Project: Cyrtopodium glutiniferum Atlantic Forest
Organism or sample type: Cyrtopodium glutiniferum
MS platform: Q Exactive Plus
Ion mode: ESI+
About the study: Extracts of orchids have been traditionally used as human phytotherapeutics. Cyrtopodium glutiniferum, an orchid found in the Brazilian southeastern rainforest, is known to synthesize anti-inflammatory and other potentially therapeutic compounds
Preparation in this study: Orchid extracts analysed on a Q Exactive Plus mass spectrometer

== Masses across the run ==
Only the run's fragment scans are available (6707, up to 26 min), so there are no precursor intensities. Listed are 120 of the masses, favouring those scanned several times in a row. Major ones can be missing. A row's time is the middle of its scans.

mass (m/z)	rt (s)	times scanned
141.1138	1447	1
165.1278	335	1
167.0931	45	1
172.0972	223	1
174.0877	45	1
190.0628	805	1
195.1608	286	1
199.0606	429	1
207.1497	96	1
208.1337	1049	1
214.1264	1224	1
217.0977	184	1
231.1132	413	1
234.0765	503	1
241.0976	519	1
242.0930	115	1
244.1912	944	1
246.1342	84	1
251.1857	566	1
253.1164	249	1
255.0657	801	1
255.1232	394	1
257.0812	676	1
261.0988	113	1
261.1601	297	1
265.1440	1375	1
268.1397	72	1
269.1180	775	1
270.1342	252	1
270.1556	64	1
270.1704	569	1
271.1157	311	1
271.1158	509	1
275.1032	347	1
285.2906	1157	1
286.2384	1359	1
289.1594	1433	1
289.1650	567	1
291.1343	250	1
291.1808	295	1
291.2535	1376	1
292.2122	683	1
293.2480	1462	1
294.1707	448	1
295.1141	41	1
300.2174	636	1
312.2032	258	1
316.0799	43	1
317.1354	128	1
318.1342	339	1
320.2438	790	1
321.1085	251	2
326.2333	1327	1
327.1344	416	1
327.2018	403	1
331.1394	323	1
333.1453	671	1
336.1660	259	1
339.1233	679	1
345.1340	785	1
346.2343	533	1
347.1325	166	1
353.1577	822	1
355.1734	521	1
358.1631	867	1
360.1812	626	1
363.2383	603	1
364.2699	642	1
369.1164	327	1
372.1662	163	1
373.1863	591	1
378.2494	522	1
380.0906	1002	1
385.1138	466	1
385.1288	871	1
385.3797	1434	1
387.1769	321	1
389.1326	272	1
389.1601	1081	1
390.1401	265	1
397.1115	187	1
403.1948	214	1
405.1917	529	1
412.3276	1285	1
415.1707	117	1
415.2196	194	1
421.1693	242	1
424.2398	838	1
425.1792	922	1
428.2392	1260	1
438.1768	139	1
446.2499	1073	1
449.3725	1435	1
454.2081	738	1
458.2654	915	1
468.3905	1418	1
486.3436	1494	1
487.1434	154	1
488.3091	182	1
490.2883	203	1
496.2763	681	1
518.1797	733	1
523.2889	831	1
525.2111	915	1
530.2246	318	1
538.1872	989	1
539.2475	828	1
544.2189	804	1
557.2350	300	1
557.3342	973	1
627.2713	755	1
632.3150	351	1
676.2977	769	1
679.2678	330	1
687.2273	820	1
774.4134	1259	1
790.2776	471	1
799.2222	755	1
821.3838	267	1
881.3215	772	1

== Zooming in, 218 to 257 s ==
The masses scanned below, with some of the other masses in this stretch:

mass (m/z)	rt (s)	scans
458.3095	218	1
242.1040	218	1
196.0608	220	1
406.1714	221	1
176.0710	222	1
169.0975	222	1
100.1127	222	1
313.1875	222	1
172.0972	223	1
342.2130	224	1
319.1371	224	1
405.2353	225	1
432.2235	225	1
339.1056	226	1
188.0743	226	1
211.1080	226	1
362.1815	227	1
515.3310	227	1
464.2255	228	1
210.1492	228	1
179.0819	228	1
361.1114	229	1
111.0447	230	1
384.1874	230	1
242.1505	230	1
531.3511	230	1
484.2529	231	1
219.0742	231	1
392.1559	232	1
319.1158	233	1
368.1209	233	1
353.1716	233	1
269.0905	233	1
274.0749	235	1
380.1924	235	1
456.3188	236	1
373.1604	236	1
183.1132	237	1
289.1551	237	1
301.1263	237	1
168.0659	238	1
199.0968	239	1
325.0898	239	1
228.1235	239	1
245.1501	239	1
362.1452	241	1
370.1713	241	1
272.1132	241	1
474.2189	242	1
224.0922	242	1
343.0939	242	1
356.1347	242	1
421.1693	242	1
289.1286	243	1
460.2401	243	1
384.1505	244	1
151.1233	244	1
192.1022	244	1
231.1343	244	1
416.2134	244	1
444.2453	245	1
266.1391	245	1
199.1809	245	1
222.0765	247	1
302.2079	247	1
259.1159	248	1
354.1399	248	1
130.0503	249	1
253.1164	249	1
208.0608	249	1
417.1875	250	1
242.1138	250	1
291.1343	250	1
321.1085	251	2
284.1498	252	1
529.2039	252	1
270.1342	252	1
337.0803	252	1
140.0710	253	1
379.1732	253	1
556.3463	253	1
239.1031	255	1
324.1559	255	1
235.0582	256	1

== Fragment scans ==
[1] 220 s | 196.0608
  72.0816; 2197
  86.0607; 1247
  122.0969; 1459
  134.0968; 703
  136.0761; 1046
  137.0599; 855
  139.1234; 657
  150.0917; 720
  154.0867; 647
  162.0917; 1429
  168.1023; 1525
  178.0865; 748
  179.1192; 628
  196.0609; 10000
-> Ion C9H10NO4+, likely [M+H]+ of C9H9NO4; structure open.

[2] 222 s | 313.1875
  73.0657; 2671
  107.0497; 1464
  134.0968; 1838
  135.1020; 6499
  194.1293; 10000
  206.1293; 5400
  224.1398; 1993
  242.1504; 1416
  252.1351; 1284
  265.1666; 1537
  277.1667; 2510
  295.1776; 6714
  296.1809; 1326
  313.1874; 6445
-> Best ion formula, uncertain: C14H25N4O4+. Confidence 0.65.
Annotated peaks: 73.0657: C4H9O+ | 107.0497: C7H7O+ | 134.0968: C9H12N+ | 135.1020: C6H15O3+ | 194.1293: C10H16N3O+ | 206.1293: C11H16N3O+ | 224.1398: C11H18N3O2+ (C3H7NO2 lost) | 242.1504: C11H20N3O3+ (C3H5NO lost) | 252.1351: C12H18N3O3+ (C2H7NO lost) | 265.1666: C13H21N4O2+ (CH4O2 lost) | 277.1667: C14H21N4O2+ (2 H2O lost) | 295.1776: C14H23N4O3+ (H2O lost) | 313.1874: C14H25N4O4+ (precursor)

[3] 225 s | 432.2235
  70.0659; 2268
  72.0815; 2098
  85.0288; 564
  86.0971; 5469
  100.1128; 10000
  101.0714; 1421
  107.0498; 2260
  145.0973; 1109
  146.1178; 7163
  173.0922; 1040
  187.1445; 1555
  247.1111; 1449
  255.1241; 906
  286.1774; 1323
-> Low-mass fragments fit 107.0498 C7H7O+, 101.0714 C4H9N2O+, 100.1128 C6H14N+, 86.0971 C5H12N+, 85.0288 C4H5O2+, 72.0815 C4H10N+, 70.0659 C4H8N+. Commonly read as 86.0971 (leucine or isoleucine immonium), 70.0659 (proline immonium), though other structures fit. No confident formula. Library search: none.

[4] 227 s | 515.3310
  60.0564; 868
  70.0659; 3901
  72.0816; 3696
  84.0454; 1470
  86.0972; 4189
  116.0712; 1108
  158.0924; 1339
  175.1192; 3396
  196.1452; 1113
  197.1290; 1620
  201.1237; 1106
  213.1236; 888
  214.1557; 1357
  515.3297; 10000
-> Low-mass fragments fit 116.0712 C5H10NO2+, 86.0972 C5H12N+, 72.0816 C4H10N+, 70.0659 C4H8N+. Commonly read as 86.0972 (leucine or isoleucine immonium), 70.0659 (proline immonium), though other structures fit. No confident formula. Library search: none.

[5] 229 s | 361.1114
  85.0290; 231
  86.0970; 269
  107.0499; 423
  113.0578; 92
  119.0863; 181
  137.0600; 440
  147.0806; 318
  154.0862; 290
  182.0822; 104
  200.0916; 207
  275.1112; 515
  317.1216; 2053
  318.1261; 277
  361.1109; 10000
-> Precursor loses CO2 to 317.1216, C3H2O3 to 275.1112. Low-mass fragments fit 119.0863 C9H11+, 107.0499 C7H7O+, 86.0970 C5H12N+, 85.0290 C4H5O2+. No confident formula. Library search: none.

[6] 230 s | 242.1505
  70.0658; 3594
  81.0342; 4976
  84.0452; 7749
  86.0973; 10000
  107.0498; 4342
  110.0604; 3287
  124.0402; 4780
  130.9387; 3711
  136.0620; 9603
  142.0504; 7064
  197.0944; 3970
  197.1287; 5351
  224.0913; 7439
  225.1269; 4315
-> Best ion formula, uncertain: C11H20N3O3+. This spectrum alone may not be enough to confirm it. Confidence 0.66.
Annotated peaks: 70.0658: C4H8N+ | 81.0342: C5H5O+ | 84.0452: C4H6NO+ | 86.0973: C5H12N+ | 107.0498: C7H7O+ | 110.0604: C6H8NO+ | 124.0402: C6H6NO2+ | 142.0504: C6H8NO3+ | 197.1287: C10H17N2O2+ (CH3NO lost)

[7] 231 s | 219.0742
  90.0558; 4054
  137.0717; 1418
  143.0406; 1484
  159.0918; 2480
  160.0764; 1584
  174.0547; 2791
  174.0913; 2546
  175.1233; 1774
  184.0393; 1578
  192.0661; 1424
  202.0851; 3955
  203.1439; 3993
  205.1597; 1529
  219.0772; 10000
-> Low-mass fragments fit 137.0717 C7H9N2O+, 90.0558 C3H8NO2+. No confident formula. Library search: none.

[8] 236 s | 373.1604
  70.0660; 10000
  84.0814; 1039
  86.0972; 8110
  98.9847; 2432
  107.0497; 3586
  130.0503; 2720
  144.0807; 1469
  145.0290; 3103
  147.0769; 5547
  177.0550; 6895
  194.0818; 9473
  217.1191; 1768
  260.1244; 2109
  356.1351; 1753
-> Precursor loses NH3 to 356.1351. Low-mass fragments fit 147.0769 C5H11N2O3+, 130.0503 C5H8NO3+, 107.0497 C7H7O+, 86.0972 C5H12N+, 84.0814 C5H10N+, 70.0660 C4H8N+. Commonly read as 86.0972 (leucine or isoleucine immonium), 70.0660 (proline immonium), though other structures fit. Formula candidates: C15H22N6NaO4+ 0.09. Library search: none.

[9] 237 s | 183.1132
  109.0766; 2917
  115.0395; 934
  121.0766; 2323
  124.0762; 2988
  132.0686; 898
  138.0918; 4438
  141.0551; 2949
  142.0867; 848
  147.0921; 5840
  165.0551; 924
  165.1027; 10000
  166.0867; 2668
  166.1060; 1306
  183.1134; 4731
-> Composition C9H15N2O2+; not identified further. Confidence 0.99.
Annotated peaks: 109.0766: C6H9N2+ (C3H6O2 lost) | 121.0766: C7H9N2+ (C2H6O2 lost) | 124.0762: C7H10NO+ (C2H5NO lost) | 138.0918: C8H12NO+ (CH3NO lost) | 142.0867: C7H12NO2+ (C2H3N lost) | 147.0921: C9H11N2+ (2 H2O lost) | 165.1027: C9H13N2O+ (H2O lost) | 166.0867: C9H12NO2+ (NH3 lost) | 183.1134: C9H15N2O2+ (precursor)

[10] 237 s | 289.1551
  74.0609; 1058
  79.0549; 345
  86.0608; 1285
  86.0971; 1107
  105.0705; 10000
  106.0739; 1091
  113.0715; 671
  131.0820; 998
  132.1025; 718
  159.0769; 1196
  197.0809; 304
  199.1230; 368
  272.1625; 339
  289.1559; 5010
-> Composition C16H21N2O3+; not identified further. Confidence 0.99.
Annotated peaks: 74.0609: C3H8NO+ | 86.0608: C4H8NO+ | 86.0971: C5H12N+ | 105.0705: C8H9+ | 113.0715: C5H9N2O+ | 131.0820: C5H11N2O2+ | 132.1025: C6H14NO2+ | 159.0769: C6H11N2O3+ | 289.1559: C16H21N2O3+ (precursor)

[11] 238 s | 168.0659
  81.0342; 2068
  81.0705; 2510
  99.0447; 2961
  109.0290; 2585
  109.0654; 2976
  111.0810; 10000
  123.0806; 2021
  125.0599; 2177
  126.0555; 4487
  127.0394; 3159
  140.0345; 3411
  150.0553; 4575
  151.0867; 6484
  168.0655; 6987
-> Composition C8H10NO3+; not identified further. Confidence 0.98.
Annotated peaks: 81.0342: C5H5O+ (C3H5NO2 lost) | 81.0705: C6H9+ (C2HNO3 lost) | 99.0447: C5H7O2+ (C3H3NO lost) | 109.0290: C6H5O2+ (C2H5NO lost) | 109.0654: C7H9O+ (CHNO2 lost) | 125.0599: C7H9O2+ (HNCO lost) | 126.0555: C6H8NO2+ (C2H2O lost) | 127.0394: C6H7O3+ (C2H3N lost) | 140.0345: C6H6NO3+ (C2H4 lost) | 150.0553: C8H8NO2+ (H2O lost) | 168.0655: C8H10NO3+ (precursor)

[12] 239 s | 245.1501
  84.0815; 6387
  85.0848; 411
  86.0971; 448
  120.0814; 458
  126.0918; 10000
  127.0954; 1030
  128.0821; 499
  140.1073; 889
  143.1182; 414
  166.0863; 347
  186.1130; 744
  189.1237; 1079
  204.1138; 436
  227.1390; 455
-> Ion C11H21N2O4+, likely [M+H]+ of C11H20N2O4; structure open. Confidence 0.98. Class: Carboxylic acids and derivatives.
Candidates for C11H20N2O4 [M+H]+, with the chance of each: CCC(=O)NC(CCCCNC(C)=O)C(=O)O (in silico) (12%) | not listed (88%)
Annotated peaks: 84.0815: C5H10N+ | 86.0971: C5H12N+ | 120.0814: C8H10N+ | 126.0918: C7H12NO+ | 140.1073: C8H14NO+ | 143.1182: C7H15N2O+ | 186.1130: C9H16NO3+ (C2H5NO lost) | 189.1237: C8H17N2O3+ (C3H4O lost)

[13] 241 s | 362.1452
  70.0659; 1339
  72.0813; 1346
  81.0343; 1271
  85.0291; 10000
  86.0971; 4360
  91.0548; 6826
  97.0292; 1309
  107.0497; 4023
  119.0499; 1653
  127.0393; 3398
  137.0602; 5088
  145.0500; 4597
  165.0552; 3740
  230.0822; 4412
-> Composition C15H24NO9+; not identified further. Confidence 1.00.
Annotated peaks: 81.0343: C5H5O+ | 85.0291: C4H5O2+ | 91.0548: C7H7+ | 97.0292: C5H5O2+ | 107.0497: C7H7O+ | 119.0499: C8H7O+ | 127.0393: C6H7O3+ | 137.0602: C8H9O2+ | 145.0500: C6H9O4+ | 165.0552: C9H9O3+ | 230.0822: C13H12NO3+

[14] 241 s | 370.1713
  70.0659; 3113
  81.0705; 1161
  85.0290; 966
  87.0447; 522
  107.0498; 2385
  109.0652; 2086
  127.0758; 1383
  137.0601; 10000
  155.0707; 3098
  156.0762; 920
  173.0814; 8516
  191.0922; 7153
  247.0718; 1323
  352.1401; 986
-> Composition C14H28NO10+; not identified further. Confidence 0.99.
Annotated peaks: 81.0705: C6H9+ | 85.0290: C4H5O2+ | 87.0447: C4H7O2+ | 107.0498: C7H7O+ | 109.0652: C7H9O+ | 127.0758: C7H11O2+ | 137.0601: C8H9O2+ | 155.0707: C8H11O3+ | 173.0814: C8H13O4+ | 191.0922: C8H15O5+

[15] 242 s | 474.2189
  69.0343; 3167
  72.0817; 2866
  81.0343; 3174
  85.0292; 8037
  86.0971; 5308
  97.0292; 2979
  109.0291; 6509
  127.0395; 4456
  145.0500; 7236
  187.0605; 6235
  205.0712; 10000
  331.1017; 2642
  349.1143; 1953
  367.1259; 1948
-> Composition C18H36NO13+; not identified further. Confidence 0.97. Class: Organooxygen compounds.
Annotated peaks: 69.0343: C4H5O+ | 81.0343: C5H5O+ | 85.0292: C4H5O2+ | 97.0292: C5H5O2+ | 109.0291: C6H5O2+ | 127.0395: C6H7O3+ | 145.0500: C6H9O4+ | 187.0605: C8H11O5+ | 205.0712: C8H13O6+

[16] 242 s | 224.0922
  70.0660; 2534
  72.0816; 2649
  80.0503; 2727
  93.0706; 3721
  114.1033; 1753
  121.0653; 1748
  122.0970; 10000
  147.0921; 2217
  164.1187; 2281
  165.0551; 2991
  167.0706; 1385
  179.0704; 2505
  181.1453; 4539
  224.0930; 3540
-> Ion C11H14NO4+, likely [M+H]+ of C11H13NO4; structure open. Confidence 0.85.
Annotated peaks: 70.0660: C4H8N+ | 72.0816: C4H10N+ | 80.0503: C5H6N+ | 93.0706: C7H9+ | 121.0653: C8H9O+ | 122.0970: C8H12N+ | 165.0551: C9H9O3+ (C2H5NO lost) | 167.0706: C9H11O3+ (C2H3NO lost) | 179.0704: C10H11O3+ (CH3NO lost) | 224.0930: C11H14NO4+ (precursor)

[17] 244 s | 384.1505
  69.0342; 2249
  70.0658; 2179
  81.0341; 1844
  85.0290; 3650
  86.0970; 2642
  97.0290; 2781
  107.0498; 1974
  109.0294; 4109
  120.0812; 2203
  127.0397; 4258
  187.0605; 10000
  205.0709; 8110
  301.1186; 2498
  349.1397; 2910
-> Composition C14H26NO11+; not identified further. Confidence 0.97.
Annotated peaks: 69.0342: C4H5O+ | 81.0341: C5H5O+ | 85.0290: C4H5O2+ | 97.0290: C5H5O2+ | 107.0498: C7H7O+ | 109.0294: C6H5O2+ | 127.0397: C6H7O3+ | 187.0605: C8H11O5+ | 205.0709: C8H13O6+ | 349.1397: C14H23NO9+•

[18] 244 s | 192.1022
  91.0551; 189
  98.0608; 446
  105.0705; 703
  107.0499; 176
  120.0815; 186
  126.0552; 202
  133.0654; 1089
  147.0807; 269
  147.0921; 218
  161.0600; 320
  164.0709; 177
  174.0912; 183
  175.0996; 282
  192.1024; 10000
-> Composition C11H14NO2+; not identified further. Confidence 0.97.
Annotated peaks: 91.0551: C7H7+ | 98.0608: C5H8NO+ (C6H6O lost) | 105.0705: C8H9+ (C3H5NO2 lost) | 107.0499: C7H7O+ (C4H7NO lost) | 120.0815: C8H10N+ (C3H4O2 lost) | 126.0552: C6H8NO2+ (C5H6 lost) | 133.0654: C9H9O+ (C2H5NO lost) | 147.0807: C10H11O+ (CH3NO lost) | 161.0600: C10H9O2+ (CH5N lost) | 164.0709: C9H10NO2+ (C2H4 lost) | 175.0996: C11H13NO+• | 192.1024: C11H14NO2+ (precursor)

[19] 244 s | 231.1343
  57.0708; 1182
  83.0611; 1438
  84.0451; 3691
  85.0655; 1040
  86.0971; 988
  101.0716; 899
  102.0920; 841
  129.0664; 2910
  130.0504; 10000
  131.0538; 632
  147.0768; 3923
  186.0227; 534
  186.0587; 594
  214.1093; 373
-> Ion C10H19N2O4+, likely [M+H]+ of C10H18N2O4; structure open. Confidence 0.95. Class: Carboxylic acids and derivatives.
Candidates for C10H18N2O4 [M+H]+, with the chance of each: valerylglutamine, CCCCC(=O)NC(CCC(N)=O)C(=O)O (21%) | isovalerylglutamine, CC(C)CC(=O)NC(CCC(N)=O)C(=O)O (6%) | not listed (73%)
Annotated peaks: 57.0708: C4H9+ | 83.0611: C4H7N2+ | 84.0451: C4H6NO+ | 85.0655: C5H9O+ | 86.0971: C5H12N+ | 101.0716: C4H9N2O+ | 102.0920: C5H12NO+ | 129.0664: C5H9N2O2+ | 130.0504: C5H8NO3+ | 147.0768: C5H11N2O3+ (C5H8O lost)

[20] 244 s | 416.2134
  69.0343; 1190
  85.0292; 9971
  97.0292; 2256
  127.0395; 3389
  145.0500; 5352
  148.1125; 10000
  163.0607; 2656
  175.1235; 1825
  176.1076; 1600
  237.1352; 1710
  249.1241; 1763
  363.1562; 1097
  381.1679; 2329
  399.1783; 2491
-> Composition C16H34NO11+; not identified further. Confidence 0.99.
Annotated peaks: 69.0343: C4H5O+ | 85.0292: C4H5O2+ | 97.0292: C5H5O2+ | 127.0395: C6H7O3+ | 145.0500: C6H9O4+ | 163.0607: C6H11O5+ | 176.1076: C11H14NO+ | 237.1352: C10H21O6+

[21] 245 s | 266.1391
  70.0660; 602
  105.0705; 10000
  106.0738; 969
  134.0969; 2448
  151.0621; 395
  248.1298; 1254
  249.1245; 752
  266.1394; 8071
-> Composition C14H20NO4+; not identified further. Confidence 1.00.
Annotated peaks: 70.0660: C4H8N+ | 105.0705: C8H9+ | 134.0969: C9H12N+ | 248.1298: C14H18NO3+ (H2O lost) | 266.1394: C14H20NO4+ (precursor)

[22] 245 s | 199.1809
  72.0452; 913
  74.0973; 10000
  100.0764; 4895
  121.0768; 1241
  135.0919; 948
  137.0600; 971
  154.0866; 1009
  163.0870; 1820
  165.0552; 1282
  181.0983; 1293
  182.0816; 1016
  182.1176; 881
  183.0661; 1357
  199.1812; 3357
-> Ion C11H23N2O+, likely [M+H]+ of C11H22N2O; structure open. Confidence 0.93. Class: Organic carbonic acids and derivatives.
Candidates for C11H22N2O [M+H]+, with the chance of each: 3-cyclohexyl-1,1-diethylurea, CCN(CC)C(=O)NC1CCCCC1 (16%) | 3-(cyclopentylmethyl)-1,1-diethylurea, CCN(CC)C(=O)NCC1CCCC1 (5%) | not listed (79%)
Annotated peaks: 72.0452: C3H6NO+ | 74.0973: C4H12N+ | 100.0764: C5H10NO+ (C6H13N lost) | 199.1812: C11H23N2O+ (precursor)

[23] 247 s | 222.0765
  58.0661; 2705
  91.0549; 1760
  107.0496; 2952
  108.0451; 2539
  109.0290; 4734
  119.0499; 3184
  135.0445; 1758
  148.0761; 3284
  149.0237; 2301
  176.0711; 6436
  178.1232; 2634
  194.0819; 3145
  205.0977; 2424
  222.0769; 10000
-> Composition C11H12NO4+; not identified further. Confidence 1.00.
Annotated peaks: 58.0661: C3H8N+ | 91.0549: C7H7+ | 107.0496: C7H7O+ | 108.0451: C6H6NO+ | 109.0290: C6H5O2+ | 119.0499: C8H7O+ | 135.0445: C8H7O2+ (C3H5NO2 lost) | 148.0761: C9H10NO+ (C2H2O3 lost) | 149.0237: C8H5O3+ (C3H7NO lost) | 176.0711: C10H10NO2+ (CH2O2 lost) | 194.0819: C10H12NO3+ (CO lost) | 222.0769: C11H12NO4+ (precursor)

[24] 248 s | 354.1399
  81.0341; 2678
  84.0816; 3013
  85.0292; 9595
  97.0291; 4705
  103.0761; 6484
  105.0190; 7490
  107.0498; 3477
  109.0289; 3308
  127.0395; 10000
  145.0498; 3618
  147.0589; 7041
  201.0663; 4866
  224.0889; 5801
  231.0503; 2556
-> Composition C13H24NO10+; not identified further. Confidence 0.97.
Annotated peaks: 81.0341: C5H5O+ | 85.0292: C4H5O2+ | 97.0291: C5H5O2+ | 103.0761: C5H11O2+ | 105.0190: C3H5O4+ | 107.0498: C7H7O+ | 109.0289: C6H5O2+ | 127.0395: C6H7O3+ | 145.0498: C6H9O4+

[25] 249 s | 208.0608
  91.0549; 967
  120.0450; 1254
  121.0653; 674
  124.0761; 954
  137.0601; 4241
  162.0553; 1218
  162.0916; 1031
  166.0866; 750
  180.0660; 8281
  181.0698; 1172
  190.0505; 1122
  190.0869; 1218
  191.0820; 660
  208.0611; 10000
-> Composition C10H10NO4+; not identified further. Confidence 0.99.
Annotated peaks: 91.0549: C7H7+ | 120.0450: C7H6NO+ (C3H4O3 lost) | 121.0653: C8H9O+ (C2HNO3 lost) | 124.0761: C7H10NO+ (C3O3 lost) | 137.0601: C8H9O2+ (C2HNO2 lost) | 162.0553: C9H8NO2+ (CH2O2 lost) | 180.0660: C9H10NO3+ (CO lost) | 190.0505: C10H8NO3+ (H2O lost) | 208.0611: C10H10NO4+ (precursor)

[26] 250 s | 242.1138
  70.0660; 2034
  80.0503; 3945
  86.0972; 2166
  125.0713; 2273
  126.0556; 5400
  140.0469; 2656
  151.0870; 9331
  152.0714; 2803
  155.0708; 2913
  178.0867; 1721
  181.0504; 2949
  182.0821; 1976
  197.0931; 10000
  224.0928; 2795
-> Best ion formula, uncertain: C10H16N3O4+. Confidence 0.65.
Annotated peaks: 70.0660: C4H8N+ | 80.0503: C5H6N+ | 86.0972: C5H12N+ | 125.0713: C6H9N2O+ | 126.0556: C6H8NO2+ | 140.0469: C5H6N3O2+ | 151.0870: C8H11N2O+ (C2H5NO3 lost) | 152.0714: C8H10NO2+ (C2H6N2O2 lost) | 155.0708: C8H11O3+ (C2H5N3O lost) | 181.0504: C9H9O4+ (CH7N3 lost) | 182.0821: C9H12NO3+ (CH4N2O lost) | 197.0931: C9H13N2O3+ (CH3NO lost)

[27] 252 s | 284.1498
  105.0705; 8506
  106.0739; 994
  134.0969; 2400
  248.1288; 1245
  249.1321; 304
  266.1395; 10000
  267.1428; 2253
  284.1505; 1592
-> Ion C14H22NO5+, likely [M+H]+ of C14H21NO5; structure open. Confidence 1.00.
Candidates for C14H21NO5 [M+H]+, with the chance of each: 3,4,5,6-tetrahydroxy-2-(2-phenylethylamino)hexanal, O=CC(NCCc1ccccc1)C(O)C(O)C(O)CO (14%) | OCC1OC(O)(CNCCc2ccccc2)C(O)C1O (in silico) (5%) | OC1COC(O)(CNCCc2ccccc2)C(O)C1O (in silico) (5%) | OCC1(O)OC(CNCCc2ccccc2)C(O)C1O (3%) | not listed (73%)
Annotated peaks: 105.0705: C8H9+ | 134.0969: C9H12N+ | 248.1288: C14H18NO3+ (2 H2O lost) | 266.1395: C14H20NO4+ (H2O lost) | 284.1505: C14H22NO5+ (precursor)

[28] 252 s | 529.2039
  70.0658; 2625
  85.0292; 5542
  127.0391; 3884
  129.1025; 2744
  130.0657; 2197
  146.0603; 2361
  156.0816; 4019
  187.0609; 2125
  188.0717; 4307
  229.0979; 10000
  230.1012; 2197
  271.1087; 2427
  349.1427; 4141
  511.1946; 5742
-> Ion C23H33N2O12+, likely [M+H]+ of C23H32N2O12; structure open. Confidence 0.97.
Annotated peaks: 70.0658: C4H8N+ | 85.0292: C4H5O2+ | 127.0391: C6H7O3+ | 129.1025: C6H13N2O+ | 130.0657: C9H8N+ | 146.0603: C9H8NO+ | 156.0816: C11H10N+ | 187.0609: C8H11O5+ | 188.0717: C11H10NO2+ | 229.0979: C13H13N2O2+ | 271.1087: C15H15N2O3+ | 511.1946: C23H31N2O11+ (H2O lost)

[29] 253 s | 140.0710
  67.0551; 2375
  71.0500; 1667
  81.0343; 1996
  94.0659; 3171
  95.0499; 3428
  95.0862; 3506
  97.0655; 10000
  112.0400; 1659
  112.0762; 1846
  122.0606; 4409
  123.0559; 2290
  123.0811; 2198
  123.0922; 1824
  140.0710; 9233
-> Composition C7H10NO2+; not identified further. Confidence 0.99.
Annotated peaks: 67.0551: C5H7+ (C2H3NO2 lost) | 71.0500: C4H7O+ (C3H3NO lost) | 81.0343: C5H5O+ (C2H5NO lost) | 94.0659: C6H8N+ (CH2O2 lost) | 95.0499: C6H7O+ (CH3NO lost) | 97.0655: C6H9O+ (HNCO lost) | 112.0400: C5H6NO2+ (C2H4 lost) | 112.0762: C6H10NO+ (CO lost) | 122.0606: C7H8NO+ (H2O lost) | 140.0710: C7H10NO2+ (precursor)

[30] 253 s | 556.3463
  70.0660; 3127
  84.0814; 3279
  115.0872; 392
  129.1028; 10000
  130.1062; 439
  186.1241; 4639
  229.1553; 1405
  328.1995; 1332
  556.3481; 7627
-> Low-mass fragments fit 129.1028 C6H13N2O+, 84.0814 C5H10N+, 70.0660 C4H8N+. Commonly read as 84.0814 (lysine or pipecolate immonium), 70.0660 (proline immonium), though other structures fit. No confident formula. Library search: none.

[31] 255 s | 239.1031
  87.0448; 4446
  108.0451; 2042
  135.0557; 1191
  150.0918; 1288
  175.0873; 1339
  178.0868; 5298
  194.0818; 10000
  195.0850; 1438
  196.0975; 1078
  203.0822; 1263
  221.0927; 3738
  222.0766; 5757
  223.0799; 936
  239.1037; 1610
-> Composition C11H15N2O4+; not identified further. Confidence 0.99.
Annotated peaks: 87.0448: C4H7O2+ | 108.0451: C6H6NO+ | 135.0557: C7H7N2O+ | 150.0918: C9H12NO+ (C2H3NO3 lost) | 175.0873: C10H11N2O+ (CH2O2 + H2O lost) | 178.0868: C10H12NO2+ (CH3NO2 lost) | 194.0818: C10H12NO3+ (CH3NO lost) | 196.0975: C10H14NO3+ (HNCO lost) | 203.0822: C11H11N2O2+ (2 H2O lost) | 221.0927: C11H13N2O3+ (H2O lost) | 222.0766: C11H12NO4+ (NH3 lost) | 239.1037: C11H15N2O4+ (precursor)

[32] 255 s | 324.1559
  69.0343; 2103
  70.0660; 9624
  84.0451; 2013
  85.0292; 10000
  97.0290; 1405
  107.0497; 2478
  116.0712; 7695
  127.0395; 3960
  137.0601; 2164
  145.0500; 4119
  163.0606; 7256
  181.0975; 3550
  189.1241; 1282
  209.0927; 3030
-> Ion C15H22N3O5+, likely [M+H]+ of C15H21N3O5; structure open. Confidence 0.83.
Candidates for C15H21N3O5 [M+H]+, with the chance of each: O=C1CCC(C(=O)N2CCCC2C(=O)N2CCCC2C(=O)O)N1 (in silico) (17%) | not listed (83%)
Annotated peaks: 69.0343: C4H5O+ | 70.0660: C4H8N+ | 84.0451: C4H6NO+ | 85.0292: C4H5O2+ | 97.0290: C5H5O2+ | 107.0497: C7H7O+ | 116.0712: C5H10NO2+ | 127.0395: C6H7O3+ | 137.0601: C8H9O2+ | 145.0500: C6H9O4+ | 163.0606: C6H11O5+ | 181.0975: C9H13N2O2+ | 189.1241: C8H17N2O3+ | 209.0927: C10H13N2O3+

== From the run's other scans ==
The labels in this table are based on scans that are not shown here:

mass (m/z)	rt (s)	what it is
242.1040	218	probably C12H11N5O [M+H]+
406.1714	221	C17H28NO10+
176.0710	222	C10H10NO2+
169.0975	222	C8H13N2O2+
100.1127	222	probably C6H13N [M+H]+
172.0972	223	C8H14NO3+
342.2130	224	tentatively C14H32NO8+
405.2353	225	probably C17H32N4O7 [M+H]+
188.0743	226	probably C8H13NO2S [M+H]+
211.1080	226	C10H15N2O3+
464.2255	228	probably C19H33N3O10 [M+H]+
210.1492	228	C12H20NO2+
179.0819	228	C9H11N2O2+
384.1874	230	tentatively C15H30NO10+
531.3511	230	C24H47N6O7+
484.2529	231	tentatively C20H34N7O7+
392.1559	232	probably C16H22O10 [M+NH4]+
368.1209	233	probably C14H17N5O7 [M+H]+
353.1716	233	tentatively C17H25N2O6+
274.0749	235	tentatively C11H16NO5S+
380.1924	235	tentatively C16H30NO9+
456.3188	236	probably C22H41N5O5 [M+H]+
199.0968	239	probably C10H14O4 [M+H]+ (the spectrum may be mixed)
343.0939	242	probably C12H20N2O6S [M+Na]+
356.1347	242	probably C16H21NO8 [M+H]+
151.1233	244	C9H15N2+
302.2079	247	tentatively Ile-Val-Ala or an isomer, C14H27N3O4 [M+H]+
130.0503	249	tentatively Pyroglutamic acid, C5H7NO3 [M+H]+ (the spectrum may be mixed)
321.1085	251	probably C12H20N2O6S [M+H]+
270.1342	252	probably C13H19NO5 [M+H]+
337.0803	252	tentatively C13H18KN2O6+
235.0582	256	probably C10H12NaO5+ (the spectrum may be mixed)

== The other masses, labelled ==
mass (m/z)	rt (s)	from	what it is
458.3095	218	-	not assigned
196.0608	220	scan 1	probably C9H9NO4 [M+H]+
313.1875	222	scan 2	tentatively C14H25N4O4+
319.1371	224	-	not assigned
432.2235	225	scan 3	not assigned
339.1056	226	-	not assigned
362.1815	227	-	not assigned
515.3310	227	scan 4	not assigned
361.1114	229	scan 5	not assigned
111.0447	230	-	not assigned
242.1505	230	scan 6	tentatively C11H20N3O3+
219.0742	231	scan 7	not assigned
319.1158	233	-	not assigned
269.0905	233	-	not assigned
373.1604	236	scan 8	not assigned
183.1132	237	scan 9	C9H15N2O2+
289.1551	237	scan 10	C16H21N2O3+
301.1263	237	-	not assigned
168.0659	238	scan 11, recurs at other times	C8H10NO3+ (perhaps background, or a peak's tail)
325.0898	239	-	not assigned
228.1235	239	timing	probably [M+H-NH3]+ of the molecule that gives 245.1501 (C11H20N2O4)
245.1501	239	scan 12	probably C11H20N2O4 [M+H]+
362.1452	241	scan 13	C15H24NO9+
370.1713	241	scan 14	C14H28NO10+
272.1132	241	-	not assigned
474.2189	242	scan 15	C18H36NO13+
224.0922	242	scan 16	probably C11H13NO4 [M+H]+
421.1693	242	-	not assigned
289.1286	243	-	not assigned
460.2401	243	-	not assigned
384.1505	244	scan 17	C14H26NO11+
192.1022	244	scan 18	C11H14NO2+
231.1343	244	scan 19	probably C10H18N2O4 [M+H]+
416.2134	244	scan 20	C16H34NO11+
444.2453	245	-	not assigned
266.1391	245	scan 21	C14H20NO4+
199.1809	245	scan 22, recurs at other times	probably C11H22N2O [M+H]+ (perhaps background, or a peak's tail)
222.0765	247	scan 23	C11H12NO4+
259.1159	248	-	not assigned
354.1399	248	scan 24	C13H24NO10+
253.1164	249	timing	probably [M+Na]+ of the molecule that gives 231.1343 (C10H18N2O4)
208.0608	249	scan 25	C10H10NO4+
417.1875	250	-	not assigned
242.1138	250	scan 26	tentatively C10H16N3O4+
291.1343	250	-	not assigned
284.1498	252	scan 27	probably C14H21NO5 [M+H]+
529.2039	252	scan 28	probably C23H32N2O12 [M+H]+
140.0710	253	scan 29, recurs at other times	C7H10NO2+ (perhaps background, or a peak's tail)
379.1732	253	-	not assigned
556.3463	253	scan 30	not assigned
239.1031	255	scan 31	C11H15N2O4+
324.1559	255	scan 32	probably C15H21N3O5 [M+H]+

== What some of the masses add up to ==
- At 239 s, 2 masses probably come from one molecule, C11H20N2O4: 245.1501 [M+H]+ and 228.1235 [M+H-NH3]+.
- At 244 s, 2 masses probably come from one molecule, C10H18N2O4: 231.1343 [M+H]+ and 253.1164 [M+Na]+.